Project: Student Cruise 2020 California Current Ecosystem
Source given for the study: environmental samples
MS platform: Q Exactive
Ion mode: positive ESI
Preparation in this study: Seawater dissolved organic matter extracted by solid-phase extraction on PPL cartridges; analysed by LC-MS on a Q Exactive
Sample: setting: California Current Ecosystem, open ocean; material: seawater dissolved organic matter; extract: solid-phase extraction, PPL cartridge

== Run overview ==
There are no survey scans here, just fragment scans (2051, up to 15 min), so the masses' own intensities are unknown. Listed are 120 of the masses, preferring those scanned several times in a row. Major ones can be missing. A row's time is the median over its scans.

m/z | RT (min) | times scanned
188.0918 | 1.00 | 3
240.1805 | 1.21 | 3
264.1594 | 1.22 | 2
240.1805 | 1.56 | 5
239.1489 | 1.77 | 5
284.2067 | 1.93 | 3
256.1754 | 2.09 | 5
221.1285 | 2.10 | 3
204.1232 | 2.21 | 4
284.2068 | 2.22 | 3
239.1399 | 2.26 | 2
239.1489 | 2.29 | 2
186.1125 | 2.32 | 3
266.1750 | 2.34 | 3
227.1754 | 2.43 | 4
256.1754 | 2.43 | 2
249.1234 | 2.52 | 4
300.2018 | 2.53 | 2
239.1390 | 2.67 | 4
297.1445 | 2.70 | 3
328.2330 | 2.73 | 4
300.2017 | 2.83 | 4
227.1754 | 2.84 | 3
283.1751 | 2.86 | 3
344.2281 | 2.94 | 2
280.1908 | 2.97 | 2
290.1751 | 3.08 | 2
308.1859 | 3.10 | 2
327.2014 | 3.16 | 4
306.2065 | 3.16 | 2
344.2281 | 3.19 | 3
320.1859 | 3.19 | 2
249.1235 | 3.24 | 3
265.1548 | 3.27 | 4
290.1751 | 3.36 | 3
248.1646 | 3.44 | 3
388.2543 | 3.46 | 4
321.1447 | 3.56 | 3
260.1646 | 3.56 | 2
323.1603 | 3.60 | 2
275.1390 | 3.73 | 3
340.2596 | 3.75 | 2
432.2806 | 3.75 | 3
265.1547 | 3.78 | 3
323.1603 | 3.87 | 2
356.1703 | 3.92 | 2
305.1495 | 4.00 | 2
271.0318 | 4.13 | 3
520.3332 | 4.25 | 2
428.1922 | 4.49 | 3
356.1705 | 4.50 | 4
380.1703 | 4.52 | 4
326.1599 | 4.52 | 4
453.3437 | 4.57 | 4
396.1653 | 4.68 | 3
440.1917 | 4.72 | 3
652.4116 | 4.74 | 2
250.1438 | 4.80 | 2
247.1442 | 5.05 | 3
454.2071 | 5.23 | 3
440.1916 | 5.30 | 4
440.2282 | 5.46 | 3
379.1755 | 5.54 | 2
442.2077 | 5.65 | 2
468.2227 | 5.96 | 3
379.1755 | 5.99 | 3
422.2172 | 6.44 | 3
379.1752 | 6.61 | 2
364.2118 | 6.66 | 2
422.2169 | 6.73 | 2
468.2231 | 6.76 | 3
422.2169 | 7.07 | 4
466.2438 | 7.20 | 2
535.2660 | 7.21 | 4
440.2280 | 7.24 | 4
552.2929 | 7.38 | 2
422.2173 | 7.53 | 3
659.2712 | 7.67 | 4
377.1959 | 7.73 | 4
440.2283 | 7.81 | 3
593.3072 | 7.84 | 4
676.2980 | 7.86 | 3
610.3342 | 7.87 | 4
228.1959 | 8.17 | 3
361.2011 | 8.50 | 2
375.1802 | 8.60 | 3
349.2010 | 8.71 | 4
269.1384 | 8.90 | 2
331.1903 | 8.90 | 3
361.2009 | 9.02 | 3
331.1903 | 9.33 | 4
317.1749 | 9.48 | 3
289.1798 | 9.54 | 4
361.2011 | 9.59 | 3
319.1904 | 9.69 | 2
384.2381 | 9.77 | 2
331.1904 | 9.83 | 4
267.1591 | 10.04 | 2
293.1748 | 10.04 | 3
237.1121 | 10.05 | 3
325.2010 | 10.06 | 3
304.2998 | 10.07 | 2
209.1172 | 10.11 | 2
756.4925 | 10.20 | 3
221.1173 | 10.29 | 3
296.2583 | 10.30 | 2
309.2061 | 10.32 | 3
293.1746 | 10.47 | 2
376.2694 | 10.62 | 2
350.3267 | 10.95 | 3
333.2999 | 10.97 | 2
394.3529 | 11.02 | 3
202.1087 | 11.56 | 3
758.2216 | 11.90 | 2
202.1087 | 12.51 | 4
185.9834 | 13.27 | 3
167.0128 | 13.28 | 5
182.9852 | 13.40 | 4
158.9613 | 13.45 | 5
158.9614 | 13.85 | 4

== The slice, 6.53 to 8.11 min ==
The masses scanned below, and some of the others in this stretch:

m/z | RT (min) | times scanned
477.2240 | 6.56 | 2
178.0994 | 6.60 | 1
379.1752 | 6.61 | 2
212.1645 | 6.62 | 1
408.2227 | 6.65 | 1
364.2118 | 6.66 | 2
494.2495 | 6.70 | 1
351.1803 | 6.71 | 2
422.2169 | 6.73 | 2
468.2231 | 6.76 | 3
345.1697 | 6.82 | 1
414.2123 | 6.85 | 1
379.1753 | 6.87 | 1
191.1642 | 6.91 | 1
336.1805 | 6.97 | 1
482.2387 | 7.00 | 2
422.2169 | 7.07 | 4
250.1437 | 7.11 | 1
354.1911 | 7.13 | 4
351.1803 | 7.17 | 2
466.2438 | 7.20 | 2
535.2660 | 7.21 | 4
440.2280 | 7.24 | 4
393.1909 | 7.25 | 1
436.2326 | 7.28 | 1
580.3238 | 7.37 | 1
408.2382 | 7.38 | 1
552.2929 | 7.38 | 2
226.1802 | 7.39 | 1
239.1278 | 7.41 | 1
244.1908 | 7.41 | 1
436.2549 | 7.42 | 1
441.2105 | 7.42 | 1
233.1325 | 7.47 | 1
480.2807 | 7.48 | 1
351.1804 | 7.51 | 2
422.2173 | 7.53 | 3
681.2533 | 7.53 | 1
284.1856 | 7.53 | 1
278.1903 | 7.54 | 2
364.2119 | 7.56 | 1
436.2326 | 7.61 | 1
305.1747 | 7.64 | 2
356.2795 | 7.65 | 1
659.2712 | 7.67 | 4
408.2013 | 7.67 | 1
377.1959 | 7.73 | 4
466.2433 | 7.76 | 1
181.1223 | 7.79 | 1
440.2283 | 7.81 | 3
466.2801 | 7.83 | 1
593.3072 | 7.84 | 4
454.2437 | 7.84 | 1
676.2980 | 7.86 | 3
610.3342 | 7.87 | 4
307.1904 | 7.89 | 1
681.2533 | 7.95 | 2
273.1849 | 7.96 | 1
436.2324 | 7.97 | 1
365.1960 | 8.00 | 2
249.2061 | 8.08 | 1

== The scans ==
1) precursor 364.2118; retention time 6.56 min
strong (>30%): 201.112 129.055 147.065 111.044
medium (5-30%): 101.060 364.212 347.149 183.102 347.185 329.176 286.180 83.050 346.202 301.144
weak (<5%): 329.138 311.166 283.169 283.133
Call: Ion formula C20H30NO5+; adduct and structure open.
Peak assignments: m/z 83.050 C5H7O+; m/z 101.060 C5H9O2+; m/z 111.044 C6H7O2+; m/z 129.055 C6H9O3+; m/z 147.065 C6H11O4+; m/z 183.102 C10H15O3+; m/z 201.112 C10H17O4+; m/z 301.144 C18H21O4+; m/z 329.176 C20H25O4+ (H2O + NH3 lost); m/z 346.202 C20H28NO4+ (H2O lost); m/z 347.185 C20H27O5+ (NH3 lost); m/z 364.212 C20H30NO5+ (precursor)

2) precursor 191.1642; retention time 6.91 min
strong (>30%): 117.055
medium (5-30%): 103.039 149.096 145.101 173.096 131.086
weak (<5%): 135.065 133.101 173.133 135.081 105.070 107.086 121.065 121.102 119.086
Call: Tentative composition C10H23O3+. The call may need more than this one scan. Much of the strong signal is not assigned to this ion.

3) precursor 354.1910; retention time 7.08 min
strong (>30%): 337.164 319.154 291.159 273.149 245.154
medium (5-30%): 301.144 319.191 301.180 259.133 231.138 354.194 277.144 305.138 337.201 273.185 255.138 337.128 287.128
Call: Ion C18H28NO6+, likely [M+NH4]+ of C18H24O6; structure open.
Peak assignments: m/z 231.138 C15H19O2+; m/z 245.154 C16H21O2+; m/z 255.138 C17H19O2+; m/z 259.133 C16H19O3+; m/z 273.149 C17H21O3+; m/z 277.144 C16H21O4+ (C2H7NO2 lost); m/z 287.128 C17H19O4+; m/z 291.159 C17H23O4+ (CH5NO2 lost); m/z 301.144 C18H21O4+ (2 H2O + NH3 lost); m/z 305.138 C17H21O5+; m/z 319.154 C18H23O5+ (H2O + NH3 lost); m/z 354.194 C18H28NO6+ (precursor)

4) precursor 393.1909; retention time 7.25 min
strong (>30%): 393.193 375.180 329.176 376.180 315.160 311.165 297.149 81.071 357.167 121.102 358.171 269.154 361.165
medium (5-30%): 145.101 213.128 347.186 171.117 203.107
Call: Ion C21H29O7+, likely [M+H]+ of C21H28O7; structure open.
Candidates for C21H28O7 [M+H]+, with the chance of each: 0.10 Nothospondin, COC1=C(C)C2CC(=O)OC3CC4C(C)C(O)C(O)C(=O)C4(C)C(C1=O)C32C; 0.06 Picrasin G, COC1=C(C)C2(O)CC(=O)OC3CC4C(C)CC(O)C(=O)C4(C)C(C1=O)C32C; 0.06 COC1=CC(C)C2CC3OC(=O)CC4C(C)(O)C(O)C(=O)C(C2(C)C1=O)C34C; 0.03 COC1=C(CO)C2CC(=O)OC3CC4C(C)CC(O)C(=O)C4(C)C(C1=O)C32C (in silico); 0.03 COC1C(=O)C=C(C)C2CC3OC(=O)CC4C(C)C(O)C5(O)OCC34C5C21C; 0.72 not listed
Peak assignments: m/z 81.071 C6H9+; m/z 121.102 C9H13+; m/z 171.117 C13H15+; m/z 203.107 C13H15O2+; m/z 213.128 C15H17O+; m/z 269.154 C18H21O2+; m/z 297.149 C19H21O3+; m/z 311.165 C20H23O3+; m/z 315.160 C19H23O4+ (C2H6O3 lost); m/z 329.176 C20H25O4+ (CH2O2 + H2O lost); m/z 347.186 C20H27O5+ (CH2O2 lost); m/z 361.165 C20H25O6+ (CH4O lost); m/z 393.193 C21H29O7+ (precursor)

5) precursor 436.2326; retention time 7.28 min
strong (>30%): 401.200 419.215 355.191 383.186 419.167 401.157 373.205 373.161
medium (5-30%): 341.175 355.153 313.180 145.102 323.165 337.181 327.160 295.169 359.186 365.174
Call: Ion C23H34NO7+, likely [M+NH4]+ of C23H30O7; structure open.
Peak assignments: m/z 295.169 C20H23O2+; m/z 313.180 C20H25O3+; m/z 323.165 C21H23O3+; m/z 327.160 C20H23O4+; m/z 337.181 C22H25O3+; m/z 341.175 C21H25O4+; m/z 355.191 C22H27O4+; m/z 359.186 C21H27O5+ (C2H7NO2 lost); m/z 383.186 C23H27O5+ (2 H2O + NH3 lost)

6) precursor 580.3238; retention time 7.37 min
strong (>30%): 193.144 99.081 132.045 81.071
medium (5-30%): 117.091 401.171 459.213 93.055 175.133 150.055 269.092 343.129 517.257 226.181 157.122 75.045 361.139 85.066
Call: Low-mass fragments fit 157.122 C9H17O2+, 117.091 C6H13O2+, 99.081 C6H11O+, 93.055 C3H9O3+, 81.071 C6H9+, 75.045 C3H7O2+. No confident formula. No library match.

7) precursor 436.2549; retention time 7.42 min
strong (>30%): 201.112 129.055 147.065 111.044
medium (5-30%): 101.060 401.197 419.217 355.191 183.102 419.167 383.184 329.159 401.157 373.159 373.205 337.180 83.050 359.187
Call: [M+NH4]+ of C20H34O9, probably (AA-BD)2 linear, O=C(O)CCCCC(=O)OCCCCOC(=O)CCCCC(=O)OCCCCO.
Candidates for C20H34O9 [M+NH4]+, with the chance of each: 0.74 (AA-BD)2 linear, O=C(O)CCCCC(=O)OCCCCOC(=O)CCCCC(=O)OCCCCO; 0.26 not listed
Peak assignments: m/z 83.050 C5H7O+; m/z 101.060 C5H9O2+ (*CCCCC(=O)O); m/z 111.044 C6H7O2+; m/z 129.055 C6H9O3+; m/z 147.065 C6H11O4+ (*OC(=O)CCCCC(=O)O); m/z 183.102 C10H15O3+; m/z 201.112 C10H17O4+

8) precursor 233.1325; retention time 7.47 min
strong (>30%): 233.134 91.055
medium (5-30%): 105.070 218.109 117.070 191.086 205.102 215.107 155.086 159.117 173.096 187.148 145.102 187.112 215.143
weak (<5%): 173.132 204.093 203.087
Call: Ion formula C18H17+; adduct and structure open.
Peak assignments: m/z 91.055 C7H7+; m/z 105.070 C8H9+; m/z 117.070 C9H9+; m/z 155.086 C12H11+ (C6H6 lost); m/z 191.086 C15H11+ (C3H6 lost); m/z 204.093 C16H12+•; m/z 205.102 C16H13+ (C2H4 lost); m/z 218.109 C17H14+•; m/z 233.134 C18H17+ (precursor)

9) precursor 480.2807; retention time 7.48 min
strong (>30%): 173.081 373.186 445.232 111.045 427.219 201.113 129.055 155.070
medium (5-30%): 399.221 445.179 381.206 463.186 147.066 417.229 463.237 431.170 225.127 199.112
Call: Tentative composition C22H42NO10+.
Peak assignments: m/z 111.045 C6H7O2+; m/z 129.055 C6H9O3+; m/z 147.066 C6H11O4+; m/z 155.070 C8H11O3+; m/z 173.081 C8H13O4+; m/z 199.112 C14H15O+; m/z 201.113 C10H17O4+; m/z 225.127 C16H17O+

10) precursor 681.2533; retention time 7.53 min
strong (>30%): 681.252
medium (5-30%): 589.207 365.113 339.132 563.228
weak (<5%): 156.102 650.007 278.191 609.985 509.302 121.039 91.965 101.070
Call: Tentative composition C35H38N4NaO9+.
Peak assignments: m/z 156.102 C8H14NO2+; m/z 278.191 C20H24N+; m/z 365.113 C18H18N2NaO5+; m/z 589.207 C32H30N4NaO6+ (C3H8O3 lost); m/z 681.252 C35H38N4NaO9+ (precursor)

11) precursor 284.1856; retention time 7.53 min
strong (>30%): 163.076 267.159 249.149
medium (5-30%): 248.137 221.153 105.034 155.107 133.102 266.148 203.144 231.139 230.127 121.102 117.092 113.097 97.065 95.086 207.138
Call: Ion C15H26NO4+, likely [M+NH4]+ of C15H22O4; structure open.
Peak assignments: m/z 95.086 C7H11+; m/z 97.065 C6H9O+; m/z 105.034 C7H5O+; m/z 113.097 C7H13O+; m/z 117.092 C6H13O2+; m/z 121.102 C9H13+; m/z 155.107 C9H15O2+; m/z 203.144 C14H19O+; m/z 207.138 C13H19O2+ (C2H7NO2 lost); m/z 231.139 C15H19O2+ (2 H2O + NH3 lost); m/z 249.149 C15H21O3+ (H2O + NH3 lost); m/z 267.159 C15H23O4+ (NH3 lost)

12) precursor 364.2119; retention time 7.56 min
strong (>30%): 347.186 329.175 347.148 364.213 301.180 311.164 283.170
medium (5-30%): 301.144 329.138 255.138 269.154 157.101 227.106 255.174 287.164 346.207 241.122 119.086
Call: Ion C20H30NO5+, likely [M+NH4]+ of C20H26O5; structure open.
Peak assignments: m/z 119.086 C9H11+; m/z 157.101 C12H13+; m/z 255.138 C17H19O2+; m/z 269.154 C18H21O2+; m/z 283.170 C19H23O2+; m/z 287.164 C18H23O3+ (C2H7NO2 lost); m/z 301.144 C18H21O4+; m/z 301.180 C19H25O3+ (CH5NO2 lost); m/z 329.175 C20H25O4+ (H2O + NH3 lost); m/z 347.186 C20H27O5+ (NH3 lost); m/z 364.213 C20H30NO5+ (precursor)

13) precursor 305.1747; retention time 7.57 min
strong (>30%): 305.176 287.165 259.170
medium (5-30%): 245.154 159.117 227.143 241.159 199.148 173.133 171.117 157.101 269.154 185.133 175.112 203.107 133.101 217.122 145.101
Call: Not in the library, but it fragments like parthenolide (C=C1C(=O)OC2C1CCC(C)=CCCC1(C)OC21) offset by +56.0262 = +C3H4O. Formula C18H24O4, [M+H]+. The scaffold is a hypothesis.
Peak assignments: m/z 157.101 C12H13+; m/z 159.117 C12H15+; m/z 171.117 C13H15+; m/z 175.112 C12H15O+; m/z 185.133 C14H17+; m/z 203.107 C13H15O2+; m/z 217.122 C14H17O2+ (C4H8O2 lost); m/z 227.143 C16H19O+ (C2H6O3 lost); m/z 241.159 C17H21O+ (CH2O2 + H2O lost); m/z 245.154 C16H21O2+ (C2H4O2 lost); m/z 259.170 C17H23O2+ (CH2O2 lost); m/z 269.154 C18H21O2+ (2 H2O lost); m/z 287.165 C18H23O3+ (H2O lost); m/z 305.176 C18H25O4+ (precursor)

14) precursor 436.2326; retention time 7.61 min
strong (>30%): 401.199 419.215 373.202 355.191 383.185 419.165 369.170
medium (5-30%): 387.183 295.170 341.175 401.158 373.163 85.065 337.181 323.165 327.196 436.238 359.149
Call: Ion C23H34NO7+, likely [M+NH4]+ of C23H30O7; structure open.
Peak assignments: m/z 85.065 C5H9O+; m/z 295.170 C20H23O2+; m/z 323.165 C21H23O3+; m/z 327.196 C21H27O3+; m/z 337.181 C22H25O3+; m/z 341.175 C21H25O4+; m/z 355.191 C22H27O4+; m/z 369.170 C22H25O5+; m/z 373.202 C22H29O5+ (CH5NO2 lost); m/z 436.238 C23H34NO7+ (precursor)

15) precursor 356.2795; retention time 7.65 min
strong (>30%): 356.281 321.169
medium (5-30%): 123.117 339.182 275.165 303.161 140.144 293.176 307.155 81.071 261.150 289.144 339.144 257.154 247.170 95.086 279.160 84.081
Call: Tentative composition C20H38NO4+. This ion alone may not settle the call.

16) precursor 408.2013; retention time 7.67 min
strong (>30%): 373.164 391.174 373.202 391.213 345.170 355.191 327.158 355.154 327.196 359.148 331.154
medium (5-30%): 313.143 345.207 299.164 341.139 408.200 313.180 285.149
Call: Ion C21H30NO7+, likely [M+NH4]+ of C21H26O7; structure open.

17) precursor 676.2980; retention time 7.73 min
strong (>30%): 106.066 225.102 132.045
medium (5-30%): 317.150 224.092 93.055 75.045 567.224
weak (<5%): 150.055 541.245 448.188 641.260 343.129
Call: Ion C35H42N5O9+, likely [M+NH4]+ of C35H38N4O9; structure open. Class: Benzene and substituted derivatives.
Candidates for C35H38N4O9 [M+NH4]+, with the chance of each: 0.20 O=C(Nc1ccc(Cc2ccc(NC(=O)OCC(O)CO)cc2)cc1)Nc1ccc(Cc2ccc(NC(=O)OCC(O)CO)cc2)cc1 (in silico); 0.80 not listed
Peak assignments: m/z 75.045 C3H7O2+; m/z 93.055 C3H9O3+; m/z 106.066 C7H8N+; m/z 132.045 C8H6NO+; m/z 224.092 C11H14NO4+; m/z 225.102 C14H13N2O+; m/z 317.150 C15H19N5O3+•

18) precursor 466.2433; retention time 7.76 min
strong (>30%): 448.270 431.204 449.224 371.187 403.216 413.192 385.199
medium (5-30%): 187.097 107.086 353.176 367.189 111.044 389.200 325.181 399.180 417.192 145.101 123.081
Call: Ion C24H36NO8+, likely [M+NH4]+ of C24H32O8; structure open.
Peak assignments: m/z 107.086 C8H11+; m/z 111.044 C6H7O2+; m/z 123.081 C8H11O+; m/z 187.097 C9H15O4+; m/z 325.181 C21H25O3+; m/z 353.176 C22H25O4+; m/z 371.187 C22H27O5+; m/z 399.180 C23H27O6+; m/z 417.192 C23H29O7+

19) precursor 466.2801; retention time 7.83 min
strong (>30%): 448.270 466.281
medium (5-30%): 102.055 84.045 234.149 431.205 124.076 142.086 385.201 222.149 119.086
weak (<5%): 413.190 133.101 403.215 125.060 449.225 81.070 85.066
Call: Ion formula C25H40NO7+; adduct and structure open.
Peak assignments: m/z 84.045 C4H6NO+; m/z 102.055 C4H8NO2+; m/z 119.086 C9H11+; m/z 124.076 C7H10NO+; m/z 125.060 C7H9O2+; m/z 142.086 C7H12NO2+; m/z 222.149 C13H20NO2+; m/z 234.149 C14H20NO2+; m/z 448.270 C25H38NO6+ (H2O lost); m/z 466.281 C25H40NO7+ (precursor)

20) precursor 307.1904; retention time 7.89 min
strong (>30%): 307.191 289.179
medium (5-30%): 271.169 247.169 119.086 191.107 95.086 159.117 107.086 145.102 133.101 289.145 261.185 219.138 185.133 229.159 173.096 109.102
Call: Ion formula C18H27O4+; adduct and structure open.
Peak assignments: m/z 95.086 C7H11+; m/z 107.086 C8H11+; m/z 109.102 C8H13+; m/z 119.086 C9H11+; m/z 159.117 C12H15+; m/z 173.096 C12H13O+; m/z 185.133 C14H17+; m/z 191.107 C12H15O2+; m/z 219.138 C14H19O2+ (C4H8O2 lost); m/z 229.159 C16H21O+ (C2H6O3 lost); m/z 247.169 C16H23O2+ (C2H4O2 lost); m/z 261.185 C17H25O2+ (CH2O2 lost); m/z 271.169 C18H23O2+ (2 H2O lost); m/z 307.191 C18H27O4+ (precursor)

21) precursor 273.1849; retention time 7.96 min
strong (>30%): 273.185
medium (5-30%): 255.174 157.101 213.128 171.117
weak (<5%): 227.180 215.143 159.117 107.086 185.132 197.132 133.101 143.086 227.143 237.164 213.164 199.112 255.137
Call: Ion formula C18H25O2+; adduct and structure open.
Candidates, with the chance of each: 0.04 CC1=CCC2C(=CCC3C(C)(C)C(O)C(O)CC23C)C1=O as [M+H-H2O]+; 0.04 CC12CCC(=O)C=C1C1(C)CCC(=O)C(C)(C)C1C(O)C2 as [M+H-H2O]+; 0.04 CC1(C)C(O)C(O)CC2(C)C3CCC(C=O)=CC3=CCC12 as [M+H-H2O]+; 0.03 CC1=C2CC3CC(CO)C4CC=CC(C1=O)C24C3(C)C as [M+H]+; 0.85 not listed
Peak assignments: m/z 107.086 C8H11+; m/z 143.086 C11H11+; m/z 157.101 C12H13+; m/z 159.117 C12H15+; m/z 171.117 C13H15+; m/z 185.132 C14H17+ (C4H8O2 lost); m/z 197.132 C15H17+ (C3H8O2 lost); m/z 199.112 C14H15O+ (C4H10O lost); m/z 213.128 C15H17O+ (C3H8O lost); m/z 213.164 C16H21+ (C2H4O2 lost); m/z 215.143 C15H19O+ (C3H6O lost); m/z 227.143 C16H19O+ (C2H6O lost); m/z 227.180 C17H23+ (CH2O2 lost); m/z 237.164 C18H21+ (2 H2O lost); m/z 255.174 C18H23O+ (H2O lost); m/z 273.185 C18H25O2+ (precursor)

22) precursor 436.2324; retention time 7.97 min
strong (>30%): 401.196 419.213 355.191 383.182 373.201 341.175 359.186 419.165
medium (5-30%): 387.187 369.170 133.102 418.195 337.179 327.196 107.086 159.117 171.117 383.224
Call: Ion C23H34NO7+, likely [M+NH4]+ of C23H30O7; structure open.
Peak assignments: m/z 107.086 C8H11+; m/z 159.117 C12H15+; m/z 171.117 C13H15+; m/z 327.196 C21H27O3+; m/z 341.175 C21H25O4+; m/z 355.191 C22H27O4+; m/z 359.186 C21H27O5+ (C2H7NO2 lost); m/z 369.170 C22H25O5+; m/z 401.196 C23H29O6+ (H2O + NH3 lost)

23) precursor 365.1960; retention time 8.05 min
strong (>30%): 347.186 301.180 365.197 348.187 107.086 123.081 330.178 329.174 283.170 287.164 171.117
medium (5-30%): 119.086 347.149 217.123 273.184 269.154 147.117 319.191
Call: Ion C20H29O6+, likely [M+H]+ of C20H28O6; structure open.
Candidates for C20H28O6 [M+H]+, with the chance of each: 0.08 Amarolide, CC1CC(O)C(=O)C2(C)C1CC1OC(=O)CC3C(C)C(=O)C(O)C2C13C; 0.03 CC12CCCC34COC(C)(CC(OC1=O)C23)C41CCC2(COC(O)C2)O1; 0.89 not listed
Peak assignments: m/z 107.086 C8H11+; m/z 119.086 C9H11+; m/z 123.081 C8H11O+; m/z 147.117 C11H15+; m/z 171.117 C13H15+; m/z 217.123 C14H17O2+; m/z 283.170 C19H23O2+; m/z 301.180 C19H25O3+ (CH2O2 + H2O lost); m/z 319.191 C19H27O4+ (CH2O2 lost); m/z 347.186 C20H27O5+ (H2O lost); m/z 365.197 C20H29O6+ (precursor)

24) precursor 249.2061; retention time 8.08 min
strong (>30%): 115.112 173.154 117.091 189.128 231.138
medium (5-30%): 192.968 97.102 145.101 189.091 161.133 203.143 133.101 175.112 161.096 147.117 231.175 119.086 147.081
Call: Ion C13H29O4+, likely [M+H]+ of C13H28O4; structure open. Class: Organooxygen compounds.
Peak assignments: m/z 97.102 C7H13+; m/z 115.112 C7H15O+; m/z 117.091 C6H13O2+; m/z 119.086 C9H11+; m/z 147.117 C11H15+; m/z 161.133 C12H17+; m/z 173.154 C10H21O2+ (C3H8O2 lost)

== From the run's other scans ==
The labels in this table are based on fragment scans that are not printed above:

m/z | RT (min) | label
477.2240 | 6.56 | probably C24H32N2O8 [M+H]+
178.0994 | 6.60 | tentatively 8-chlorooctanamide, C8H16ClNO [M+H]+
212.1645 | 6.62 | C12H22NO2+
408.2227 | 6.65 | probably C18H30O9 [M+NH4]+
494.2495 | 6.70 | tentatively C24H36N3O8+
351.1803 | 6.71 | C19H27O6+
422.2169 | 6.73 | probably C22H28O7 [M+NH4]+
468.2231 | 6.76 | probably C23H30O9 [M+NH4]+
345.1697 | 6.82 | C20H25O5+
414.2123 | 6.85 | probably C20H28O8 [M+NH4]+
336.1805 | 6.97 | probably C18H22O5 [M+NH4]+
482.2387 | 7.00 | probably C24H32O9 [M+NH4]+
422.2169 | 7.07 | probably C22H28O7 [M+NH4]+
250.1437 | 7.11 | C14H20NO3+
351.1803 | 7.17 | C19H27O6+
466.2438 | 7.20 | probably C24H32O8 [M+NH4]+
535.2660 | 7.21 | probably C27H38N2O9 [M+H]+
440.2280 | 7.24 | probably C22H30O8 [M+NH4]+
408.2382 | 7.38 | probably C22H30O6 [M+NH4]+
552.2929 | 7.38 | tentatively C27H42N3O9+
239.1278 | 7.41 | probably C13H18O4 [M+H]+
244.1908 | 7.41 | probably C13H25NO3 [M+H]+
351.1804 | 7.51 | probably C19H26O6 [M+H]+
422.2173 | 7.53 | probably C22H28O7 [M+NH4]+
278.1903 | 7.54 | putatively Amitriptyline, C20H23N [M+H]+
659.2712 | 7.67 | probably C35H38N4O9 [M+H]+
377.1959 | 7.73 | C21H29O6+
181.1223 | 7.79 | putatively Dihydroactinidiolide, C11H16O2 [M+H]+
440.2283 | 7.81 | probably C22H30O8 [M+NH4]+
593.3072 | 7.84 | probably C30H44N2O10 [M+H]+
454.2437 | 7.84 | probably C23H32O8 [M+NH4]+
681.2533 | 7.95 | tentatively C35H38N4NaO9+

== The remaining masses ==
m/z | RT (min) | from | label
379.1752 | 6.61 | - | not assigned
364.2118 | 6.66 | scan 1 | C20H30NO5+
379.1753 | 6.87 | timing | probably [M+H-H2O]+ of the molecule that gives 414.2123 (C20H28O8)
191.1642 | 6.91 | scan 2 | tentatively C10H23O3+ (the spectrum may be mixed)
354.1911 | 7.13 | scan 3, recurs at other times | probably C18H24O6 [M+NH4]+ (perhaps background, or a peak's tail)
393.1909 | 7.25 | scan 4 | probably C21H28O7 [M+H]+
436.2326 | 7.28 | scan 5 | probably C23H30O7 [M+NH4]+
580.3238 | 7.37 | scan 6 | not assigned
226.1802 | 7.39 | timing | probably [M+H-H2O]+ of the molecule that gives 244.1908 (C13H25NO3)
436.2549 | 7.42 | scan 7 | likely (AA-BD)2 linear, C20H34O9 [M+NH4]+, usually a lab contaminant
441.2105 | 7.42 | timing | probably [M+Na]+ of the molecule that gives 436.2549 (likely (AA-BD)2 linear), usually a lab contaminant
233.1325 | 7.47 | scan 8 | C18H17+
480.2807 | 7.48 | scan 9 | tentatively C22H42NO10+
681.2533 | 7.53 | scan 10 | tentatively C35H38N4NaO9+
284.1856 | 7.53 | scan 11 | probably C15H22O4 [M+NH4]+
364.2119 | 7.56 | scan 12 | probably C20H26O5 [M+NH4]+
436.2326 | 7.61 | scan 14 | probably C23H30O7 [M+NH4]+
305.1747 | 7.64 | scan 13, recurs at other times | probably C18H24O4 [M+H]+ (perhaps background, or a peak's tail)
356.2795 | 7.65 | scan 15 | tentatively C20H38NO4+
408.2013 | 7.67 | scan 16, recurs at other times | probably C21H26O7 [M+NH4]+ (perhaps background, or a peak's tail)
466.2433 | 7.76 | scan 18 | probably C24H32O8 [M+NH4]+
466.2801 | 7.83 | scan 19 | C25H40NO7+
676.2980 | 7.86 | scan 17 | probably C35H38N4O9 [M+NH4]+
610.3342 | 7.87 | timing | probably [M+NH4]+ of the molecule that gives 593.3072 (C30H44N2O10)
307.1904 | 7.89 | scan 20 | C18H27O4+
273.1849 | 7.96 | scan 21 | C18H25O2+
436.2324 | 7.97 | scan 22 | probably C23H30O7 [M+NH4]+
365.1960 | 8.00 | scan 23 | probably C20H28O6 [M+H]+
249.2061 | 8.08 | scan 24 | probably C13H28O4 [M+H]+

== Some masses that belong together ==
- At 6.85 min, 2 masses probably come from one molecule, C20H28O8: 414.2123 [M+NH4]+ and 379.1753 [M+H-H2O]+.
- At 7.41 min, 2 masses probably come from one molecule, C13H25NO3: 244.1908 [M+H]+ and 226.1802 [M+H-H2O]+.
- At 7.42 min, 2 masses probably come from one molecule, likely (AA-BD)2 linear (C20H34O9), usually a lab contaminant: 436.2549 [M+NH4]+ and 441.2105 [M+Na]+.
- At 7.84 min, 2 masses probably come from one molecule, C30H44N2O10: 593.3072 [M+H]+ and 610.3342 [M+NH4]+.